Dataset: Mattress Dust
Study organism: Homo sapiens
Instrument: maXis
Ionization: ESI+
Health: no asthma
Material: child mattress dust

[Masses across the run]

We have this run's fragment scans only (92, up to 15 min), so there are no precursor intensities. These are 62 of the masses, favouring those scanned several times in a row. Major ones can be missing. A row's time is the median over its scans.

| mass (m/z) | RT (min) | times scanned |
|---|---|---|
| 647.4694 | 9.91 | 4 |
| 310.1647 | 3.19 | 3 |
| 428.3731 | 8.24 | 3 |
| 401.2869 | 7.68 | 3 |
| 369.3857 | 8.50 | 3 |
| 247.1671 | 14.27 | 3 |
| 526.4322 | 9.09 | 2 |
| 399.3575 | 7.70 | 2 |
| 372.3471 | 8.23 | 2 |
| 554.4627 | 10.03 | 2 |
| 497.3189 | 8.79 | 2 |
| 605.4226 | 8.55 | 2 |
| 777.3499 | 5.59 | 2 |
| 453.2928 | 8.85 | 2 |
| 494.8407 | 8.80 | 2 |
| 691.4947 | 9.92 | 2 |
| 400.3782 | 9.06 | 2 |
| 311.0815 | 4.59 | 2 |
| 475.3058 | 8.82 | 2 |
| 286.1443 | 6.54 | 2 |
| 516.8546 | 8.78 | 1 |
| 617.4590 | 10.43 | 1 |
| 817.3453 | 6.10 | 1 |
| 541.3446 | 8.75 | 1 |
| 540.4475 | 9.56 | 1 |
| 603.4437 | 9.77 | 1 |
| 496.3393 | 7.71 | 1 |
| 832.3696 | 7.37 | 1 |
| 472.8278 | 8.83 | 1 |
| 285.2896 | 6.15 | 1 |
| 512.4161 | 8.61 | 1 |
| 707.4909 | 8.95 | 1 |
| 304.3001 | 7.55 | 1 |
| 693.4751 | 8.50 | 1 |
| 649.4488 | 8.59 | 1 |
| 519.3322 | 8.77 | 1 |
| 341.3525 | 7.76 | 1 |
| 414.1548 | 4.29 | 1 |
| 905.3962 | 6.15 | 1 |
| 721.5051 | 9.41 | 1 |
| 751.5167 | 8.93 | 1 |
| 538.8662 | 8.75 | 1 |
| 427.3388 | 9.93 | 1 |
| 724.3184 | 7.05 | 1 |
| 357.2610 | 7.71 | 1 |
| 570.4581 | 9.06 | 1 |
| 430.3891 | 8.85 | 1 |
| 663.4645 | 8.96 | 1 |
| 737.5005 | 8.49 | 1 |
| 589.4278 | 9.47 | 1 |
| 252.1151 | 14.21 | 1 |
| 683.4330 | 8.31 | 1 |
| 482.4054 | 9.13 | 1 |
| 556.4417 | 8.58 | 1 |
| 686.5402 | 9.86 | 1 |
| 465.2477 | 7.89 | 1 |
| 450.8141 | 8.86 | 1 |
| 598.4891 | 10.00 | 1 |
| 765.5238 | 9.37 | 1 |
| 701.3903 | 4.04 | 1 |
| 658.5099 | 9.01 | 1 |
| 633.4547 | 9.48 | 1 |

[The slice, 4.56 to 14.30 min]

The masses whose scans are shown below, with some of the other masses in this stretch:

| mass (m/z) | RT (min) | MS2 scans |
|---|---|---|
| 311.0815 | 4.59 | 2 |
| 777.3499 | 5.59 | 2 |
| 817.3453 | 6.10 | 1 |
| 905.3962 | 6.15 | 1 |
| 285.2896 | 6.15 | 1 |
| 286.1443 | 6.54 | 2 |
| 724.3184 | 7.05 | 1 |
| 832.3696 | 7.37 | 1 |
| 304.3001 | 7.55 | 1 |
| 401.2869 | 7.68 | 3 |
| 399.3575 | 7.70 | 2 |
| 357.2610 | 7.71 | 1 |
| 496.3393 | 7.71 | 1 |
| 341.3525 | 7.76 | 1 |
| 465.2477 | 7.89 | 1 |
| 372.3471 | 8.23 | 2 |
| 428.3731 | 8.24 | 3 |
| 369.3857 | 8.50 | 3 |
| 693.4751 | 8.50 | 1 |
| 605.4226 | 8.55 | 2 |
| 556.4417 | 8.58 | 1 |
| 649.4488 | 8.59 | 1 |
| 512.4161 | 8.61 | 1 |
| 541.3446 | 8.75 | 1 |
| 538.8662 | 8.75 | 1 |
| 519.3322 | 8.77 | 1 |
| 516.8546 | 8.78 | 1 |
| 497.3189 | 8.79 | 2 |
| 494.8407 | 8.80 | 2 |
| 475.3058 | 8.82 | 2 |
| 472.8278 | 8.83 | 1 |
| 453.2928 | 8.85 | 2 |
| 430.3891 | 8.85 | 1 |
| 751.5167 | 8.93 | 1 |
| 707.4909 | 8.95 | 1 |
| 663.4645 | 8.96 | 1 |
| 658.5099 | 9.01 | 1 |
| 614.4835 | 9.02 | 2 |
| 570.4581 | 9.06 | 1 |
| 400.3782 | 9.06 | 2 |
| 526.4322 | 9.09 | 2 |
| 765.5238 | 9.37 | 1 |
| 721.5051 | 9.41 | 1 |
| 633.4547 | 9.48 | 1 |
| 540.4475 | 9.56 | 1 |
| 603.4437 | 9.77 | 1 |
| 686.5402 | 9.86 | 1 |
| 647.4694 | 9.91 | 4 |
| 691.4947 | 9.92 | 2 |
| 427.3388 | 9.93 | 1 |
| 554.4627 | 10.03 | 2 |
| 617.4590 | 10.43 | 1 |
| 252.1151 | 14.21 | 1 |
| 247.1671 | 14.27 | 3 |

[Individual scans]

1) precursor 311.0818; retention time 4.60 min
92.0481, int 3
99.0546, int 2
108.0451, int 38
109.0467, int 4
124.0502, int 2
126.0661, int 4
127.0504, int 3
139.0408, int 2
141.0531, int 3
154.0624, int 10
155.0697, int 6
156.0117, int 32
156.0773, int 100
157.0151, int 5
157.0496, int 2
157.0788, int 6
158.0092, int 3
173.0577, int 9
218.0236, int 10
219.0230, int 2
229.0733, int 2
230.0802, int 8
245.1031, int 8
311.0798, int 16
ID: Likely Sulfadimethoxine, COc1cc(NS(=O)(=O)c2ccc(N)cc2)nc(OC)n1 (C12H14N4O4S, [M+H]+). Likely class: Benzene and substituted derivatives.
Candidates for C12H14N4O4S [M+H]+, with the chance of each:
Sulfadimethoxine, COc1cc(NS(=O)(=O)c2ccc(N)cc2)nc(OC)n1 78%
sulphamoprine, COc1cc(OC)nc(NS(=O)(=O)c2ccc(N)cc2)n1 9%
Sulfadoxine, COc1ncnc(NS(=O)(=O)c2ccc(N)cc2)c1OC 5%
something else 8%
Assigned peaks:
108.0451 = C6H6NO+
155.0697 = C8H11O3+ loss of C4H4N4OS
156.0117 = C6H6NO2S+ from *S(=O)(=O)c1ccc(N)cc1
156.0773 = C6H10N3O2+ from *Nc1cc(OC)nc(OC)n1
218.0236 = C6H8N3O4S+ from *S(=O)(=O)Nc1cc(OC)nc(OC)n1
245.1031 = C12H13N4O2+ loss of H2O2S
311.0798 = C12H15N4O4S+ (precursor)

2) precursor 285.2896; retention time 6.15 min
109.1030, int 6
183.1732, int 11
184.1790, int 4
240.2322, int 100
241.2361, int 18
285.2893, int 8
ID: [M+H]+ of C17H36N2O; probably N-[3-(Dimethylamino)propyl]dodecanamide, CCCCCCCCCCCC(=O)NCCCN(C)C or a near isomer. Likely class: Fatty Acyls.
Assigned peaks:
109.1030 = C8H13+
183.1732 = C12H23O+ loss of C5H14N2
240.2322 = C15H30NO+ loss of C2H7N
285.2893 = C17H37N2O+ (precursor)

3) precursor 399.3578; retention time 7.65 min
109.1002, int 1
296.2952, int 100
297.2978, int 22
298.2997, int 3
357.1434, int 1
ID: [M+H]+ of C23H46N2O3; probably pendecamaine, CCCCCCCCCCCCCCCC(=O)NCCC[N+](C)(C)CC(=O)[O-] or a near isomer. Likely class: Carboxylic acids and derivatives.
Assigned peaks:
296.2952 = C19H38NO+ loss of C4H9NO2

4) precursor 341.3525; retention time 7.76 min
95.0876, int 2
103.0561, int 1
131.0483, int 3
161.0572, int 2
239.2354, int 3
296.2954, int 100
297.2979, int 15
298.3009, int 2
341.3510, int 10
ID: [M+H]+ of C21H44N2O; probably N-[3-(dimethylamino)propyl]hexadecanamide, CCCCCCCCCCCCCCCC(=O)NCCCN(C)C or a near isomer. Likely class: Fatty Acyls.
Assigned peaks:
296.2954 = C19H38NO+ loss of C2H7N
341.3510 = C21H45N2O+ (precursor)

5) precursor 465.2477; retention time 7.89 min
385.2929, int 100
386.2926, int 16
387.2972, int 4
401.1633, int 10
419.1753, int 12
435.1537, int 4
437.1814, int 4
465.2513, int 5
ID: Tentatively CCCCCCCCCCCCOCCOCCOCCOCCOS(=O)(=O)O or a related isomer (C20H42O8S, [M+Na]+).
Assigned peaks:
385.2929 = C20H42NaO5+ loss of SO3
465.2513 = C20H42NaO8S+ (precursor)

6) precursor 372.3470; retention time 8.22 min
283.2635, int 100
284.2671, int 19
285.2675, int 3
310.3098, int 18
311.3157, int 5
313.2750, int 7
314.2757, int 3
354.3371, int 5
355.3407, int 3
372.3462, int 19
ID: Ion C22H46NO3+, likely [M+H]+ of C22H45NO3; structure open.
Candidates for C22H46NO3 [M]+, with the chance of each:
2-hexadecanoyloxyethyl-(2-hydroxyethyl)-dimethylazanium, CCCCCCCCCCCCCCCC(=O)OCC[N+](C)(C)CCO 11%
something else 89%
Assigned peaks:
283.2635 = C18H35O2+ loss of C4H11NO
310.3098 = C20H40NO+ loss of C2H6O2
313.2750 = C19H37O3+ loss of C3H9N
354.3371 = C22H44NO2+ loss of H2O
372.3462 = C22H46NO3+ (precursor)

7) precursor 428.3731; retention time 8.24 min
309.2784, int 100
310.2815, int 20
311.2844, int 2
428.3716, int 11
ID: Tentatively CCCCCCCCC=CCCCCCCCC(=O)OCC[N+](C)(CCO)CCO or a related isomer (C25H50NO4, [M]+).
Assigned peaks:
309.2784 = C20H37O2+ loss of C5H13NO2
428.3716 = C25H50NO4+ (precursor)

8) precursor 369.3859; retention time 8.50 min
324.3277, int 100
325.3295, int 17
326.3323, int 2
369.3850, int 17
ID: [M+H]+ of C23H48N2O; probably Stearamidopropyl dimethylamine, CCCCCCCCCCCCCCCCCC(=O)NCCCN(C)C or a near isomer. Likely class: Fatty Acyls.
Assigned peaks:
324.3277 = C21H42NO+ loss of C2H7N
369.3850 = C23H49N2O+ (precursor)

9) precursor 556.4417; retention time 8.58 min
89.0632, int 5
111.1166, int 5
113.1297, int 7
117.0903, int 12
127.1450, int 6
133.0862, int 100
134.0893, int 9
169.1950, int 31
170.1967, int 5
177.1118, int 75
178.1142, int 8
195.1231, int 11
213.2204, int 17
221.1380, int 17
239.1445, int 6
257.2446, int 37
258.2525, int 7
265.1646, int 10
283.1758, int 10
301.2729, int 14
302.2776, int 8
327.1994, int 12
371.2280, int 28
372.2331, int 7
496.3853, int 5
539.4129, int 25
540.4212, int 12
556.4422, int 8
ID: Tentatively Octaethylene glycol monododecyl ether, CCCCCCCCCCCCOCCOCCOCCOCCOCCOCCOCCOCCO or a related isomer (C28H58O9, [M+NH4]+). Likely class: Organooxygen compounds.
Assigned peaks:
111.1166 = C8H15+
117.0903 = C6H13O2+
133.0862 = C6H13O3+
169.1950 = C12H25+
177.1118 = C8H17O4+
195.1231 = C8H19O5+
213.2204 = C14H29O+
221.1380 = C10H21O5+
239.1445 = C17H19O+
257.2446 = C16H33O2+
265.1646 = C12H25O6+
283.1758 = C12H27O7+
301.2729 = C18H37O3+
327.1994 = C14H31O8+
371.2280 = C16H35O9+ loss of C12H27N
496.3853 = C25H54NO8+ loss of C3H8O
539.4129 = C28H59O9+ loss of NH3
556.4422 = C28H62NO9+ (precursor)

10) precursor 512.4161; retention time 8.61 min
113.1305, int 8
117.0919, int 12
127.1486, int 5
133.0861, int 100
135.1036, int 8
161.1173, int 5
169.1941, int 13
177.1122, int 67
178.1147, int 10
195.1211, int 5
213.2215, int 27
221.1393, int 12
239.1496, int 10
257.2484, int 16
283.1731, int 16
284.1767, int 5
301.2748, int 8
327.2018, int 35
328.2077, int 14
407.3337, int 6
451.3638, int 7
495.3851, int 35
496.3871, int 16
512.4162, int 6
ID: Tentatively Dodecylheptaglycol, CCCCCCCCCCCCOCCOCCOCCOCCOCCOCCOCCO or a related isomer (C26H54O8, [M+NH4]+). Likely class: Organooxygen compounds.
Assigned peaks:
113.1305 = C8H17+
117.0919 = C6H13O2+
127.1486 = C9H19+
133.0861 = C6H13O3+
161.1173 = C8H17O3+
169.1941 = C12H25+
177.1122 = C8H17O4+
195.1211 = C8H19O5+
213.2215 = C14H29O+
221.1393 = C10H21O5+
239.1496 = C10H23O6+
257.2484 = C16H33O2+
283.1731 = C12H27O7+
327.2018 = C14H31O8+ loss of C12H27N
407.3337 = C22H47O6+ loss of C4H11NO2
451.3638 = C24H51O7+ loss of C2H7NO
495.3851 = C26H55O8+ loss of NH3
512.4162 = C26H58NO8+ (precursor)

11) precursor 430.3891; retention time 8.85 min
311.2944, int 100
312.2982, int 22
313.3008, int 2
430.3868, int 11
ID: Tentatively bis(2-hydroxyethyl)-methyl-(2-octadecanoyloxyethyl)azanium, CCCCCCCCCCCCCCCCCC(=O)OCC[N+](C)(CCO)CCO or a related isomer (C25H52NO4, [M]+).
Assigned peaks:
311.2944 = C20H39O2+ loss of C5H13NO2
430.3868 = C25H52NO4+ (precursor)

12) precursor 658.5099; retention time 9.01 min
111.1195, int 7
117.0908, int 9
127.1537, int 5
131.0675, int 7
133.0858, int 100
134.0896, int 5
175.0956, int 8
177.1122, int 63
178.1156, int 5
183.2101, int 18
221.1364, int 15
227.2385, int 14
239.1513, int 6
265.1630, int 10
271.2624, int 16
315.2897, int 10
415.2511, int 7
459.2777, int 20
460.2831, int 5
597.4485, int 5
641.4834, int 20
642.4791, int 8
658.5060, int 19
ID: Ion C33H72NO11+, likely [M+NH4]+ of C33H68O11; structure open. Likely class: Organooxygen compounds.
Candidates for C33H68O11 [M+NH4]+, with the chance of each:
C13-Alcohol-10-ethoxylate, CCCCCCCCCCCCCOCCOCCOCCOCCOCCOCCOCCOCCOCCOCCO 26%
CC(C)CCCCCCCCCCOCCOCCOCCOCCOCCOCCOCCOCCOCCOCCO 9%
something else 65%
Assigned peaks:
117.0908 = C6H13O2+
133.0858 = C6H13O3+
175.0956 = C8H15O4+
177.1122 = C8H17O4+
183.2101 = C13H27+
221.1364 = C10H21O5+
227.2385 = C15H31O+
265.1630 = C12H25O6+
271.2624 = C17H35O2+
315.2897 = C19H39O3+
415.2511 = C18H39O10+
459.2777 = C20H43O11+ loss of C13H29N
641.4834 = C33H69O11+ loss of NH3
642.4791 = C32H68NO11+ loss of CH4
658.5060 = C33H72NO11+ (precursor)

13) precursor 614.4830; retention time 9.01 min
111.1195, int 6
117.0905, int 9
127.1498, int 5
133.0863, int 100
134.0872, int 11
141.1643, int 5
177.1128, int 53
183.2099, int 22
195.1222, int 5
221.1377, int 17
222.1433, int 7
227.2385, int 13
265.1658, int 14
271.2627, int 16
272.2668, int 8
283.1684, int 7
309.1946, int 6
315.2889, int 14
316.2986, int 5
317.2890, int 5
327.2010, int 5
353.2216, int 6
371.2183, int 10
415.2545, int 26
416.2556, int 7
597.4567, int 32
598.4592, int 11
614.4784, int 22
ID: Tentatively CCCCCCCCCCCCCOCCOCCOCCOCCOCCOCCOCCOCCOCCO or a related isomer (C31H64O10, [M+NH4]+). Likely class: Organooxygen compounds.
Candidates for C31H64O10 [M+NH4]+, with the chance of each:
CCCCCCCCCCCCCOCCOCCOCCOCCOCCOCCOCCOCCOCCO 37%
CC(C)CCCCCCCCCCOCCOCCOCCOCCOCCOCCOCCOCCOCCO 6%
CCCCCCCCCCC(C)COCCOCCOCCOCCOCCOCCOCCOCCOCCO 4%
something else 53%
Assigned peaks:
117.0905 = C6H13O2+
127.1498 = C9H19+
133.0863 = C6H13O3+
141.1643 = C10H21+
177.1128 = C8H17O4+
183.2099 = C13H27+
195.1222 = C8H19O5+
221.1377 = C10H21O5+
227.2385 = C15H31O+
265.1658 = C12H25O6+
271.2627 = C17H35O2+
283.1684 = C19H23O2+
315.2889 = C19H39O3+
316.2986 = C22H38N+
327.2010 = C14H31O8+
415.2545 = C18H39O10+ loss of C13H29N
597.4567 = C31H65O10+ loss of NH3
614.4784 = C31H68NO10+ (precursor)

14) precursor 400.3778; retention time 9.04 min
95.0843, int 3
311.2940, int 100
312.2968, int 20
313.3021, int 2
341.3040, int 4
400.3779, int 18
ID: Tentatively 2-hydroxyethyl-dimethyl-(2-octadecanoyloxyethyl)azanium, CCCCCCCCCCCCCCCCCC(=O)OCC[N+](C)(C)CCO or a related isomer (C24H50NO3, [M]+).
Assigned peaks:
311.2940 = C20H39O2+ loss of C4H11NO
400.3779 = C24H50NO3+ (precursor)

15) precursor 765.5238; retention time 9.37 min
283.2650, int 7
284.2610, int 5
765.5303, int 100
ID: Ion formula probably C38H78NaO13+. This ion alone may not settle the call.
Assigned peaks:
283.2650 = C18H35O2+
765.5303 = C38H78NaO13+ (precursor)

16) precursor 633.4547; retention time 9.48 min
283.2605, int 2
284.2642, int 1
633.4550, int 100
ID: Ion C32H66NaO10+, likely [M+Na]+ of C32H66O10; structure open. This ion alone may not settle the call.
Assigned peaks:
283.2605 = C18H35O2+
633.4550 = C32H66NaO10+ (precursor)

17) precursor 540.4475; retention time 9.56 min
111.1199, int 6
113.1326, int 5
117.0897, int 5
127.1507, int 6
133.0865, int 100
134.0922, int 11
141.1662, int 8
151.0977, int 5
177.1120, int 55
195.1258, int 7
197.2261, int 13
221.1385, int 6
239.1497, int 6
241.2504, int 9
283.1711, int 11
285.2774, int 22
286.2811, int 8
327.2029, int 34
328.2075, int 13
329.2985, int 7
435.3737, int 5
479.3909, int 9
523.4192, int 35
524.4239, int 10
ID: Ion C28H62NO8+, likely [M+NH4]+ of C28H58O8; structure open. Likely class: Organooxygen compounds. This scan alone may not settle the call.
Candidates for C28H58O8 [M+NH4]+, with the chance of each:
CCCCCCCCCCCCCCOCCOCCOCCOCCOCCOCCOCCO 36%
something else 64%
Assigned peaks:
113.1326 = C8H17+
117.0897 = C6H13O2+
151.0977 = C6H15O4+
197.2261 = C14H29+
239.1497 = C10H23O6+
241.2504 = C16H33O+
285.2774 = C18H37O2+
327.2029 = C14H31O8+
479.3909 = C26H55O7+ loss of C2H7NO
523.4192 = C28H59O8+ loss of NH3

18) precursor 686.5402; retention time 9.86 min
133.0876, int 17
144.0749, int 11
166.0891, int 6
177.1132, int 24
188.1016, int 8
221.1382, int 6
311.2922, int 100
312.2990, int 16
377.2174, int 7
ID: Tentatively CCCCCCCCCCCCCCCOCCOCCOCCOCCOCCOCCOCCOCCOCCOCCO or a related isomer (C35H72O11, [M+NH4]+).
Assigned peaks:
133.0876 = C6H13O3+
177.1132 = C8H17O4+
221.1382 = C10H21O5+
311.2922 = C20H39O2+
377.2174 = C18H33O8+

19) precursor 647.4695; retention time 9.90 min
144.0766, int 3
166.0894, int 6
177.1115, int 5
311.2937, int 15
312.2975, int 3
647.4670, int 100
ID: Ion C33H68NaO10+, likely [M+Na]+ of C33H68O10; structure open. This scan alone may not settle the call.
Candidates for C33H68O10 [M+Na]+, with the chance of each:
CCCCCCCCCCCCCCCOCCOCCOCCOCCOCCOCCOCCOCCOCCO 17%
CCCCCCCCCCCCOCC(C)OCC(C)OCC(C)OCCOCCOCCOCCOCCOCCO 7%
CCCCCCCCCCCCCOCCOCCOCCOCCOCCOCCOCCOCCOCCOCC 6%
something else 70%
Assigned peaks:
177.1115 = C8H17O4+
311.2937 = C20H39O2+
647.4670 = C33H68NaO10+ (precursor)

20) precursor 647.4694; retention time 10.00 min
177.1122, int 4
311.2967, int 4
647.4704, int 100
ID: Ion C33H68NaO10+, likely [M+Na]+ of C33H68O10; structure open. This scan alone may not settle the call.
Candidates for C33H68O10 [M+Na]+, with the chance of each:
CCCCCCCCCCCCCCCOCCOCCOCCOCCOCCOCCOCCOCCOCCO 17%
CCCCCCCCCCCCOCC(C)OCC(C)OCC(C)OCCOCCOCCOCCOCCOCCO 7%
CCCCCCCCCCCCCOCCOCCOCCOCCOCCOCCOCCOCCOCCOCC 6%
something else 70%
Assigned peaks:
177.1122 = C8H17O4+
311.2967 = C20H39O2+
647.4704 = C33H68NaO10+ (precursor)

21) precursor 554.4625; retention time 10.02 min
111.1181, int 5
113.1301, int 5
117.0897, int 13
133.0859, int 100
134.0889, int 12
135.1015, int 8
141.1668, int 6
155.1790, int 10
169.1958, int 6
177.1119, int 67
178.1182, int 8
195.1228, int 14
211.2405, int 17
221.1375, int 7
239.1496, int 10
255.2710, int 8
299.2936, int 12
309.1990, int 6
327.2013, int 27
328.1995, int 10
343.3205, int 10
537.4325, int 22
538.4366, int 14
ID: Tentatively CCCCCCCCCCCCCCCOCCOCCOCCOCCOCCOCCOCCO or a related isomer (C29H60O8, [M+NH4]+). Likely class: Organooxygen compounds.
Assigned peaks:
111.1181 = C8H15+
117.0897 = C6H13O2+
135.1015 = C6H15O3+
155.1790 = C11H23+
169.1958 = C12H25+
195.1228 = C8H19O5+
211.2405 = C15H31+
239.1496 = C10H23O6+
255.2710 = C17H35O+
299.2936 = C19H39O2+
327.2013 = C14H31O8+
328.1995 = C13H30NO8+
537.4325 = C29H61O8+ loss of NH3
538.4366 = C28H60NO8+ loss of CH4

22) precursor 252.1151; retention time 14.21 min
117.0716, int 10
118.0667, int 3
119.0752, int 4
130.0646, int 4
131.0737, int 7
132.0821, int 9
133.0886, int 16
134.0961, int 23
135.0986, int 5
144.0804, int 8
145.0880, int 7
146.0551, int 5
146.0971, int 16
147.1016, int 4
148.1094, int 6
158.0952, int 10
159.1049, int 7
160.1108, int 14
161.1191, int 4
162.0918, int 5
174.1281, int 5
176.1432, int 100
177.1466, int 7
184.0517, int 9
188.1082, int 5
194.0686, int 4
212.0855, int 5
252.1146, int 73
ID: Formula candidates: C14H19ClNO+ 0.45. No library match.

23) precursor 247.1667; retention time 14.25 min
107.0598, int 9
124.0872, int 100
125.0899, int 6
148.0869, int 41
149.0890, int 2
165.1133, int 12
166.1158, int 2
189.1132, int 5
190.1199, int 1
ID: Ion formula probably C12H19N6+.
Assigned peaks:
107.0598 = C6H7N2+ loss of C6H12N4
124.0872 = C6H10N3+ loss of C6H9N3
148.0869 = C8H10N3+ loss of C4H9N3
165.1133 = C8H13N4+ loss of C4H6N2
189.1132 = C10H13N4+ loss of C2H6N2

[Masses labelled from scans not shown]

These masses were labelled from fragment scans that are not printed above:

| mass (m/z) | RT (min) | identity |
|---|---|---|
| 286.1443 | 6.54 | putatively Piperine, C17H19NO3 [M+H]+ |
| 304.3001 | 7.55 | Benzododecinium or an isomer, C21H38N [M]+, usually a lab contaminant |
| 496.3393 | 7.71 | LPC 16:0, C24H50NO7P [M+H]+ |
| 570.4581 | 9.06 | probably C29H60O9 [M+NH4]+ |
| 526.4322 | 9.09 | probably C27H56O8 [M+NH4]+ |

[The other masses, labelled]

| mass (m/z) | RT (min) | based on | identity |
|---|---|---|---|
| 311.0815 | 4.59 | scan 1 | likely Sulfadimethoxine, C12H14N4O4S [M+H]+, often an added standard |
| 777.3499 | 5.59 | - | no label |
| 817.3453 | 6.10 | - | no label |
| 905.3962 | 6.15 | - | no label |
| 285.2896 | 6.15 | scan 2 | likely N-[3-(Dimethylamino)propyl]dodecanamide or an isomer, C17H36N2O [M+H]+, usually a lab contaminant |
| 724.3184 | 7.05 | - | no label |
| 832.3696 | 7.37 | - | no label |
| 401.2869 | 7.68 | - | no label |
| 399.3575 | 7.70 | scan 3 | likely pendecamaine or an isomer, C23H46N2O3 [M+H]+, usually a lab contaminant |
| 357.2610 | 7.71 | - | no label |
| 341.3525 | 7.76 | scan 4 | likely N-[3-(dimethylamino)propyl]hexadecanamide or an isomer, C21H44N2O [M+H]+, usually a lab contaminant |
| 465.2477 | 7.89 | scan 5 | tentatively CCCCCCCCCCCCOCCOCCOCCOCCOS(=O)(=O)O or an isomer, C20H42O8S [M+Na]+, usually a lab contaminant |
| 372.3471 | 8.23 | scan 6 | probably C22H45NO3 [M+H]+ |
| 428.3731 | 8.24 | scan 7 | tentatively CCCCCCCCC=CCCCCCCCC(=O)OCC[N+](C)(CCO)CCO or an isomer, C25H50NO4 [M]+, usually a lab contaminant |
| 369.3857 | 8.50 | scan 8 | likely Stearamidopropyl dimethylamine or an isomer, C23H48N2O [M+H]+, usually a lab contaminant |
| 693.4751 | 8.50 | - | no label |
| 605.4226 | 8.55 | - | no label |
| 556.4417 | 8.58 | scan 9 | tentatively Octaethylene glycol monododecyl ether or an isomer, C28H58O9 [M+NH4]+, usually a lab contaminant |
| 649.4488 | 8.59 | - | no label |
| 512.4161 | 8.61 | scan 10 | tentatively Dodecylheptaglycol or an isomer, C26H54O8 [M+NH4]+, usually a lab contaminant |
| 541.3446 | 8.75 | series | likely an ethoxylated polymer, one of a series with steps of C2H4O |
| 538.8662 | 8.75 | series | likely an ethoxylated polymer, one of a series with steps of C2H4O |
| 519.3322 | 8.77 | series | likely an ethoxylated polymer, one of a series with steps of C2H4O |
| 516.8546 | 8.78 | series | likely an ethoxylated polymer, one of a series with steps of C2H4O |
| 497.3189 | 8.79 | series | likely an ethoxylated polymer, one of a series with steps of C2H4O |
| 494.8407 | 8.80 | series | likely an ethoxylated polymer, one of a series with steps of C2H4O |
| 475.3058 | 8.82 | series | likely an ethoxylated polymer, one of a series with steps of C2H4O |
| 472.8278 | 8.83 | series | likely an ethoxylated polymer, one of a series with steps of C2H4O |
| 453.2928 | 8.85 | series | likely an ethoxylated polymer, one of a series with steps of C2H4O |
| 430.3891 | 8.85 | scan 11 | tentatively bis(2-hydroxyethyl)-methyl-(2-octadecanoyloxyethyl)azanium or an isomer, C25H52NO4 [M]+, usually a lab contaminant |
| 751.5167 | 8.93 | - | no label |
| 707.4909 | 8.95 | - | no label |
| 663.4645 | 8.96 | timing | probably [M+Na]+ of the molecule that gives 658.5099 (C33H68O11) |
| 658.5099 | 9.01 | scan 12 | probably C33H68O11 [M+NH4]+ |
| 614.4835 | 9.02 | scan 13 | tentatively CCCCCCCCCCCCCOCCOCCOCCOCCOCCOCCOCCOCCOCCO or an isomer, C31H64O10 [M+NH4]+, usually a lab contaminant |
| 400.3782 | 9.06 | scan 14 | tentatively 2-hydroxyethyl-dimethyl-(2-octadecanoyloxyethyl)azanium or an isomer, C24H50NO3 [M]+, usually a lab contaminant |
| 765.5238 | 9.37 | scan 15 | tentatively C38H78NaO13+ |
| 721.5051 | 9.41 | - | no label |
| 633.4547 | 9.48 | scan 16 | probably C32H66O10 [M+Na]+ |
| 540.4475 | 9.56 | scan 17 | probably C28H58O8 [M+NH4]+ |
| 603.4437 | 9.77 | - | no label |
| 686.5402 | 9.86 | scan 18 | tentatively CCCCCCCCCCCCCCCOCCOCCOCCOCCOCCOCCOCCOCCOCCOCCO or an isomer, C35H72O11 [M+NH4]+, usually a lab contaminant |
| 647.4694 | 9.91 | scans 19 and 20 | probably C33H68O10 [M+Na]+ |
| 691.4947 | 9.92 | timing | probably [M+Na]+ of the molecule that gives 686.5402 (C35H72O11), usually a lab contaminant |
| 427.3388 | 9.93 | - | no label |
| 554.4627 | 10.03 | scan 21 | tentatively CCCCCCCCCCCCCCCOCCOCCOCCOCCOCCOCCOCCO or an isomer, C29H60O8 [M+NH4]+, usually a lab contaminant |
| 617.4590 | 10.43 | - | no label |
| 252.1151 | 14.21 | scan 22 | no label |
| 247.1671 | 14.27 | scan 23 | tentatively C12H19N6+ |

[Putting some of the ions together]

- At 9.01 min, 2 masses probably come from one molecule, C33H68O11: 658.5099 [M+NH4]+ and 663.4645 [M+Na]+.
- At 9.86 min, 2 masses probably come from one molecule, tentatively CCCCCCCCCCCCCCCOCCOCCOCCOCCOCCOCCOCCOCCOCCOCCO or an isomer (C35H72O11), usually a lab contaminant: 686.5402 [M+NH4]+ and 691.4947 [M+Na]+.